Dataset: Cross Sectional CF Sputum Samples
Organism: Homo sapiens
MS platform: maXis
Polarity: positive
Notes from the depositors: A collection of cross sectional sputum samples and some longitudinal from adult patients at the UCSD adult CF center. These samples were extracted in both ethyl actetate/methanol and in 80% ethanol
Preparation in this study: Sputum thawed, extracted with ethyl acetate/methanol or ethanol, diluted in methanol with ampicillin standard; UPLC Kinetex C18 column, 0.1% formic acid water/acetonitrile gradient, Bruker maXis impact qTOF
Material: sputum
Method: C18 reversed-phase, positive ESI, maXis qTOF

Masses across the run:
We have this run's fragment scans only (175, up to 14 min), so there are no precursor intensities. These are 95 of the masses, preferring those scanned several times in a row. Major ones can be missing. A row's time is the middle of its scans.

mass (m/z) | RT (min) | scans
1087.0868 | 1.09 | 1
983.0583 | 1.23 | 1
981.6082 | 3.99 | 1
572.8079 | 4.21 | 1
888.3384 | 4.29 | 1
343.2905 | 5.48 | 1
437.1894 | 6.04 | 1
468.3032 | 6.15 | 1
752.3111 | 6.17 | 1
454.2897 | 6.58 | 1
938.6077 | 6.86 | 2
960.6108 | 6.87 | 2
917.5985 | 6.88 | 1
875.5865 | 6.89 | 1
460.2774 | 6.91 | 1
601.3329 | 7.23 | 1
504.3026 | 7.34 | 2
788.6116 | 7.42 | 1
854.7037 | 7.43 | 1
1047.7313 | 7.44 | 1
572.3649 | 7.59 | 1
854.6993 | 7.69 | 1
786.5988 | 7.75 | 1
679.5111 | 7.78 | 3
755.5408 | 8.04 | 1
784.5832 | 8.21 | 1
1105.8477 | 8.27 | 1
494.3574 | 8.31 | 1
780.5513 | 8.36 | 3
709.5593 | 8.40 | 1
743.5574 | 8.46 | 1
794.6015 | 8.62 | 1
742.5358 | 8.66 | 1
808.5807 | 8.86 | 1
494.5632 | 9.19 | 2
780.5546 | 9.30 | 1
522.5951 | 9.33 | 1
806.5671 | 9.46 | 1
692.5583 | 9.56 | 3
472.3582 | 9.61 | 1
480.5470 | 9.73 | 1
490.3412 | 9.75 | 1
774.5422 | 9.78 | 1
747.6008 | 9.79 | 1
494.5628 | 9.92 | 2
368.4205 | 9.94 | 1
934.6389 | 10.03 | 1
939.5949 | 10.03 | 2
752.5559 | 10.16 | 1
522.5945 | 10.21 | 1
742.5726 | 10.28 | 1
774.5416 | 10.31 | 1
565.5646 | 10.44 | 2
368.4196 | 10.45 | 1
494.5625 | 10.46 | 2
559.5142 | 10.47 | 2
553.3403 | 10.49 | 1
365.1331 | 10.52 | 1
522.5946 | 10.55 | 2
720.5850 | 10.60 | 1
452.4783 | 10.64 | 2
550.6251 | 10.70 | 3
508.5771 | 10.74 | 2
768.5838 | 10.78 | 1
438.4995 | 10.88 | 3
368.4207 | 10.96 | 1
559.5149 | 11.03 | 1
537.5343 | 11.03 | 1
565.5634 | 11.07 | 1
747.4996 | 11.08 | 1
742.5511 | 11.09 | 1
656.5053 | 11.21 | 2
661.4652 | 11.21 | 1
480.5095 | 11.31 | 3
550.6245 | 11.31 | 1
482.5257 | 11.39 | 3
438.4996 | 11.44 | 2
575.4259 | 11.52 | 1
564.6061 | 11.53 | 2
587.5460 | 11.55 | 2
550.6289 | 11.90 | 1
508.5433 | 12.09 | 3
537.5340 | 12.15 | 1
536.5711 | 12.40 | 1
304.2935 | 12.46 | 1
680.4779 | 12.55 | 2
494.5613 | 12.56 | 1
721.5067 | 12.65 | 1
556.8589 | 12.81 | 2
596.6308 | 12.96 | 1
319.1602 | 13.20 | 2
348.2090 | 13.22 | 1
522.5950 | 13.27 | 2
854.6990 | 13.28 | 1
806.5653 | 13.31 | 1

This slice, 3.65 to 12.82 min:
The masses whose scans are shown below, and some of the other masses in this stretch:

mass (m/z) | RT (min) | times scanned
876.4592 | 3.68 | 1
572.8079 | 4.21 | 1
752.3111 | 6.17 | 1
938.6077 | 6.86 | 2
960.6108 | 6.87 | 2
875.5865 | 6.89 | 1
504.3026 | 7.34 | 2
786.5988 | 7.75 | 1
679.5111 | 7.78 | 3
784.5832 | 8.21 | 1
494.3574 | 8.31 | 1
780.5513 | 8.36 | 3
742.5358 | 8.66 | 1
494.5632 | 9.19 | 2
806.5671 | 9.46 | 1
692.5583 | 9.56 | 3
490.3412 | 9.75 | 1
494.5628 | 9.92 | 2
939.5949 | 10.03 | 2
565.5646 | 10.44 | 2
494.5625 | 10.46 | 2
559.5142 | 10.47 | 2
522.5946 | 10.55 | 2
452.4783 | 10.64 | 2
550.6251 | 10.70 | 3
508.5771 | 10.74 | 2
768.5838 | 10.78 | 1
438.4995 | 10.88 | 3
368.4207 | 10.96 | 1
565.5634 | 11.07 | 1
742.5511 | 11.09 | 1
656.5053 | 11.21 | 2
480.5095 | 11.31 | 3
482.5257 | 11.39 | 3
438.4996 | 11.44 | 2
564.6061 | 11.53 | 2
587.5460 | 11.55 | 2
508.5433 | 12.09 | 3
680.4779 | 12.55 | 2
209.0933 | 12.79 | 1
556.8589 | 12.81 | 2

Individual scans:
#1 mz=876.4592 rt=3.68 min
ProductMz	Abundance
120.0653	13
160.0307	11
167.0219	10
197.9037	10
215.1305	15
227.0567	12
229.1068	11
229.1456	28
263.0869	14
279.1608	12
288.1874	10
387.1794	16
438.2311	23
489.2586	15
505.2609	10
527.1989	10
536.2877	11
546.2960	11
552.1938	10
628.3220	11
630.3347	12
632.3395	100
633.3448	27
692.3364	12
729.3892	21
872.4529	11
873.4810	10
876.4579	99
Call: No annotation.

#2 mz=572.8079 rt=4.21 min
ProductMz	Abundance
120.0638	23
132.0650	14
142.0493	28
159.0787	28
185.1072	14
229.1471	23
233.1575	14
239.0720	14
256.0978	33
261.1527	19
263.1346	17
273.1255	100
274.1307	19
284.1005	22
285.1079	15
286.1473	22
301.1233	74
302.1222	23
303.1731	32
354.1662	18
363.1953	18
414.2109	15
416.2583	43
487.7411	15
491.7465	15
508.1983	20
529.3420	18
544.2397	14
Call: Unknown.

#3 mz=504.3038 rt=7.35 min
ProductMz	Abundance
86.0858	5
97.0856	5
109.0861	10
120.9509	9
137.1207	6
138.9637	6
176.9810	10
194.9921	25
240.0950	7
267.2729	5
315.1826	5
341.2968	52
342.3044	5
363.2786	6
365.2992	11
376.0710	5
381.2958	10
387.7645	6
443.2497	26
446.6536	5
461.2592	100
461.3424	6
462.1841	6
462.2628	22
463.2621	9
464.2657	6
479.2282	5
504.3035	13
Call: The ion is C23H48NNaO7P+. A better scan would help confirm this.

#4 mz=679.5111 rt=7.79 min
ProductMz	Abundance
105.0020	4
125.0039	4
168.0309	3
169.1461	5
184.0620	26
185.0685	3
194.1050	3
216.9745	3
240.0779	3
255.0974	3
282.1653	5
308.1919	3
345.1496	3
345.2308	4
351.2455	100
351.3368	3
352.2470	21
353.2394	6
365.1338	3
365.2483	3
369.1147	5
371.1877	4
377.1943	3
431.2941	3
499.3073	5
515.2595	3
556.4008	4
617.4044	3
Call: Best ion formula, uncertain: C36H73NO8P+. What was isolated is the M+1 isotope of that ion.

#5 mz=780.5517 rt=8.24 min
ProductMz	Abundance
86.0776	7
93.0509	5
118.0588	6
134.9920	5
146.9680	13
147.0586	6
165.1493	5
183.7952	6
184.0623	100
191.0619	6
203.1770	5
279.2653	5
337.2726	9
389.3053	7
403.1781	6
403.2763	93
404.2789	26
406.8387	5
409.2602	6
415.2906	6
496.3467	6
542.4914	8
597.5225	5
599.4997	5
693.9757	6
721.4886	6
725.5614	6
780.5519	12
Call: Best ion formula, uncertain: C44H79NO8P+.

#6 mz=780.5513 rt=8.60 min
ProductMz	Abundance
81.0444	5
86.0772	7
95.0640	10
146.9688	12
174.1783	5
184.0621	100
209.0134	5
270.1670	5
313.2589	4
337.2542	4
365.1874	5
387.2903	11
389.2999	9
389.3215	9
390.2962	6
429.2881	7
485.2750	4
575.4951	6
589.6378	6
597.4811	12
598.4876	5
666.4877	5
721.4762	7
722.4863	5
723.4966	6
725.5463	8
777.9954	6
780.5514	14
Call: Likely formula C42H80NO8P ([M+Na]+, ion C42H80NNaO8P+).
Fragment ions: 270.1670 = C12H25NNaO4+; 337.2542 = C24H33O+; 387.2903 = C25H39O3+; 389.2999 = C23H42NaO3+; 389.3215 = C29H41+; 390.2962 = C22H41NNaO3+; 721.4762 = C39H71NaO8P+ (loss of C3H9N); 780.5514 = C42H80NNaO8P+ precursor

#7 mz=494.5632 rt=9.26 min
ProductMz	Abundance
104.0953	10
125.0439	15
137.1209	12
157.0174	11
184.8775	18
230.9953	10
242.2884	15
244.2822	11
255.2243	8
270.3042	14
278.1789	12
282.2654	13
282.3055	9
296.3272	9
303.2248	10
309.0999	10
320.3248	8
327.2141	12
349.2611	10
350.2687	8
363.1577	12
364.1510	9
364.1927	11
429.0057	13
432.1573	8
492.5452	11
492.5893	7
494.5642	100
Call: Best ion formula, uncertain: C34H72N+. A better scan would help confirm this. Much of the strong signal is not assigned to this ion.

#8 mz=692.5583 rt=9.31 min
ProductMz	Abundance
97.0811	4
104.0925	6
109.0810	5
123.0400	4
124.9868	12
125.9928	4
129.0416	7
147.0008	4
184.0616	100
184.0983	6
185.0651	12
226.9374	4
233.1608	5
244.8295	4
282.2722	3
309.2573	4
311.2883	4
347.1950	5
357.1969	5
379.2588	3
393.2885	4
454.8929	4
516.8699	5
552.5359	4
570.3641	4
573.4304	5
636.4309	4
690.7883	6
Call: Likely formula C38H78NO7P ([M+H]+, ion C38H79NO7P+). A better scan would help confirm this.
Fragment ions: 552.5359 = C35H70NO3+ (loss of C3H9O4P)

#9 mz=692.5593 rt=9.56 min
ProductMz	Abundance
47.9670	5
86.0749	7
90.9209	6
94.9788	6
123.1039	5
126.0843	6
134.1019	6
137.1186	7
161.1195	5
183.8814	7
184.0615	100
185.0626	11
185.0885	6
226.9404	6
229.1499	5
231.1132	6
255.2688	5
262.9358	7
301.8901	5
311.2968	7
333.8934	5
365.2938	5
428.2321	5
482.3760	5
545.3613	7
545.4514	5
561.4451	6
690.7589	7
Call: Tentatively the lipid PC O-30:0 (C38H78NO7P, [M+H]+). A better scan would help confirm this.
Fragment ions: 231.1132 = C11H20O3P+; 255.2688 = C17H35O+; 561.4451 = C35H62O3P+

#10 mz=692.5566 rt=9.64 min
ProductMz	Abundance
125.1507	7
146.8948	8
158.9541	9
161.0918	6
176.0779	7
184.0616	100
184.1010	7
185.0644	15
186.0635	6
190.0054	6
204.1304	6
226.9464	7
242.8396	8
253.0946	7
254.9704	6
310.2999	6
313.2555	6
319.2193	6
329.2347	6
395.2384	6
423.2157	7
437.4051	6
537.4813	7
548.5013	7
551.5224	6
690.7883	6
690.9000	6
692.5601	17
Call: Tentatively the lipid PC O-30:0 (C38H78NO7P, [M+H]+). A better scan would help confirm this.
Fragment ions: 548.5013 = C35H66NO3+; 692.5601 = C38H79NO7P+ precursor

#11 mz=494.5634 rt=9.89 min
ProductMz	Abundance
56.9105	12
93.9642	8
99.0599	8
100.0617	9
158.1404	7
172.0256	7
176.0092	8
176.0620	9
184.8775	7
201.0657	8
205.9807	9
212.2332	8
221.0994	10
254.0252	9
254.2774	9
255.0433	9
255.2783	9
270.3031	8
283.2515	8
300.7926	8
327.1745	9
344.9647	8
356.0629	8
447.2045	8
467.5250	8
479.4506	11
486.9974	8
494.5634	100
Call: Best ion formula, uncertain: C34H72N+. A better scan would help confirm this.

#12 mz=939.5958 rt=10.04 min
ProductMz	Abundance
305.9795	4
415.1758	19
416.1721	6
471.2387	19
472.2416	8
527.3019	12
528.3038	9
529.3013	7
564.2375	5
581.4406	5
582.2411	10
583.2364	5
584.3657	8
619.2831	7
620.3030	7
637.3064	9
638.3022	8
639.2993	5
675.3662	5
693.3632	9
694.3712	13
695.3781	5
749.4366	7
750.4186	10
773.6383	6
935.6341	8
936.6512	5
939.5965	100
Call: Best ion formula, uncertain: C56H84NaO10+. The call may need more than this one scan.
Ranked candidates for C56H84O10 [M+Na]+: 0.23 CC(C)(C)c1cc(CCC(=O)OCC(CO)(COC(=O)CCc2cc(C(C)(C)C)c(O)c(C(C)(C)C)c2)COC(=O)CCc2cc(C(C)(C)C)c(O)c(C(C)(C)C)c2)cc(C(C)(C)C)c1O; 0.04 COCC(COC(=O)CCc1cc(C(C)C)c(O)c(C(C)(C)C)c1)(COC(=O)CCc1cc(C(C)(C)C)c(O)c(C(C)(C)C)c1)COC(=O)CCc1cc(C(C)(C)C)c(O)c(C(C)(C)C)c1; 0.73 none of these
Fragment ions: 415.1758 = C23H27O7+; 471.2387 = C27H35O7+; 527.3019 = C31H43O7+; 528.3038 = C29H45NaO7+•; 564.2375 = C32H36O9+•; 582.2411 = C30H39NaO10+•; 619.2831 = C34H44NaO9+; 638.3022 = C34H47NaO10+•; 749.4366 = C46H62NaO7+ (loss of C10H22O3); 939.5965 = C56H84NaO10+ precursor

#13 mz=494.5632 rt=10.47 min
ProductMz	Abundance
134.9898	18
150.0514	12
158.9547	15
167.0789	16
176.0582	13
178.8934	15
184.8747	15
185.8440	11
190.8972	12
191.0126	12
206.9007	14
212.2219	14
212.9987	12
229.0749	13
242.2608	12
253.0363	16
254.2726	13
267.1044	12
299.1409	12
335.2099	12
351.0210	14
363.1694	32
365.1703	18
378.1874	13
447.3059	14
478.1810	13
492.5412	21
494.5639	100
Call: Best ion formula, uncertain: C34H72N+. A better scan would help confirm this. Much of the strong signal is not assigned to this ion.

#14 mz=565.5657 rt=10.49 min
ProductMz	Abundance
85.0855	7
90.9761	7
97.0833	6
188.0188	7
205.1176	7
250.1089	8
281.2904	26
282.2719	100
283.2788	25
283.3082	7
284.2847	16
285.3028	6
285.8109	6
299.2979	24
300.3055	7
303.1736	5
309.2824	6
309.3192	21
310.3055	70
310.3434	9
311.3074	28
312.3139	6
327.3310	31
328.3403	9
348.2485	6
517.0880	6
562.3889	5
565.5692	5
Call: Best ion formula, uncertain: C36H73N2O2+. Much of the strong signal is not assigned to this ion.

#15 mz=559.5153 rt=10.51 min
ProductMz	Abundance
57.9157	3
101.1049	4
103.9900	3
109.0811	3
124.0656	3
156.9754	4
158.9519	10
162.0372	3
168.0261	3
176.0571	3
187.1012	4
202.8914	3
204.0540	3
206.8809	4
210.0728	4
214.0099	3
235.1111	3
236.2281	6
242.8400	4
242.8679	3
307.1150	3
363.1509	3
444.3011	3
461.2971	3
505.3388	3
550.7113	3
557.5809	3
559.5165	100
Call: Best ion formula, uncertain: C34H68N2NaO2+. Another ion of the same compound would help confirm this.

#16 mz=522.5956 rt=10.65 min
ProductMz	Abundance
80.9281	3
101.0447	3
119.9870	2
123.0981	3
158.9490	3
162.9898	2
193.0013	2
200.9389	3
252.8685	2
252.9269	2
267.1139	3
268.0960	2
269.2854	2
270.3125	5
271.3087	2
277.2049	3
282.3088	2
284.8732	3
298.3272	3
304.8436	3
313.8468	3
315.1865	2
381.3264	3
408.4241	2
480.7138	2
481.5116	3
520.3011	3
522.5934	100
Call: Best ion formula, uncertain: C36H76N+.

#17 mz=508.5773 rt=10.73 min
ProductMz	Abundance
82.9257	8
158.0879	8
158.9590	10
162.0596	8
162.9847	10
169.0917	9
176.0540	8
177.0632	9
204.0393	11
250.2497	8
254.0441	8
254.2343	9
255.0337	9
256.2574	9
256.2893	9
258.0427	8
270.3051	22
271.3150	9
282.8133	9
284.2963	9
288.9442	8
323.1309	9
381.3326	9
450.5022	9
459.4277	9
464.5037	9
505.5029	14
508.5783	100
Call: Best ion formula, uncertain: C35H74N+. A better scan would help confirm this.

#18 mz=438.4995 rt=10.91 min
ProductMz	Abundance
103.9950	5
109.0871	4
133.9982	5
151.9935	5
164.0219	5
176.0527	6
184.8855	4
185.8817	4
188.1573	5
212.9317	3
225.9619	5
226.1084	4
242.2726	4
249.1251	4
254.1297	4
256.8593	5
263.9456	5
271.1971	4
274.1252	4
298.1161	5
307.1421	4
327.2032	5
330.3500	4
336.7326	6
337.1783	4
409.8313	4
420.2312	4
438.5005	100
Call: Best ion formula, uncertain: C30H64N+. A better scan would help confirm this.

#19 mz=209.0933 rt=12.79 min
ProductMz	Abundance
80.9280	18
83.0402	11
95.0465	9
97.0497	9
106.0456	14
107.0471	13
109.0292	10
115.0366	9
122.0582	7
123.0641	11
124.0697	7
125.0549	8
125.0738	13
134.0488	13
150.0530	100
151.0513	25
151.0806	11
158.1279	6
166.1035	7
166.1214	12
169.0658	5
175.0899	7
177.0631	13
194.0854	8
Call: No annotation.

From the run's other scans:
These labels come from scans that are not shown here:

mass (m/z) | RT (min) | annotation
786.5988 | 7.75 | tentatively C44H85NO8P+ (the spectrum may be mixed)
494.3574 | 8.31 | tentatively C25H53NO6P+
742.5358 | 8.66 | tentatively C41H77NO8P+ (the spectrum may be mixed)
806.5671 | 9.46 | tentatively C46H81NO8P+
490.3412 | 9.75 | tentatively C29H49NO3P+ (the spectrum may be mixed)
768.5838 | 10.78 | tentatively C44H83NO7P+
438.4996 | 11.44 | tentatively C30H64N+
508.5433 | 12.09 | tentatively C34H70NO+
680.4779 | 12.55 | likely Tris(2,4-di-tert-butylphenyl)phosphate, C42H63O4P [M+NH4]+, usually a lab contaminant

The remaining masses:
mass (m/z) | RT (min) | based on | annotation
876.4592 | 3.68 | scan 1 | unlabelled
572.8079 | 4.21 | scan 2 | unlabelled
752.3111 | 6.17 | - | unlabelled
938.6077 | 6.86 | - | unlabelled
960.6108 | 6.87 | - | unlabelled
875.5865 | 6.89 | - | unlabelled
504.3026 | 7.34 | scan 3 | probably C23H48NNaO7P+
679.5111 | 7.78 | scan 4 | perhaps an isotope peak of C36H73NO8P+
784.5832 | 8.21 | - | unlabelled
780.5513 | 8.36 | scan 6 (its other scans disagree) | probably C42H80NO8P [M+Na]+
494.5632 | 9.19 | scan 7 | tentatively C34H72N+ (the spectrum may be mixed)
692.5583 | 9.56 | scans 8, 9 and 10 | tentatively PC O-30:0, C38H78NO7P [M+H]+
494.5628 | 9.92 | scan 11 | tentatively C34H72N+
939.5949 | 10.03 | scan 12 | tentatively C56H84NaO10+
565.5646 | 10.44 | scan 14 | tentatively C36H73N2O2+ (the spectrum may be mixed)
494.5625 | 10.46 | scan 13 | tentatively C34H72N+ (the spectrum may be mixed)
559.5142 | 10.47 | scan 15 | tentatively C34H68N2NaO2+
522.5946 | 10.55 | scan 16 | tentatively C36H76N+
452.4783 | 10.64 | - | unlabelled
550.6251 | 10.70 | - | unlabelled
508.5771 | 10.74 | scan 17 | tentatively C35H74N+
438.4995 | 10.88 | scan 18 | tentatively C30H64N+
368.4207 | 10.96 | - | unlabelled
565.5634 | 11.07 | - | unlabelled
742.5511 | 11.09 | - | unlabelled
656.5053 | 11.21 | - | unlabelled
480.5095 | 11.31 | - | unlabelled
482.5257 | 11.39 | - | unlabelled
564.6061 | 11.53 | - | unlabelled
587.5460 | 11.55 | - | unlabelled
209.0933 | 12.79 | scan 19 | unlabelled
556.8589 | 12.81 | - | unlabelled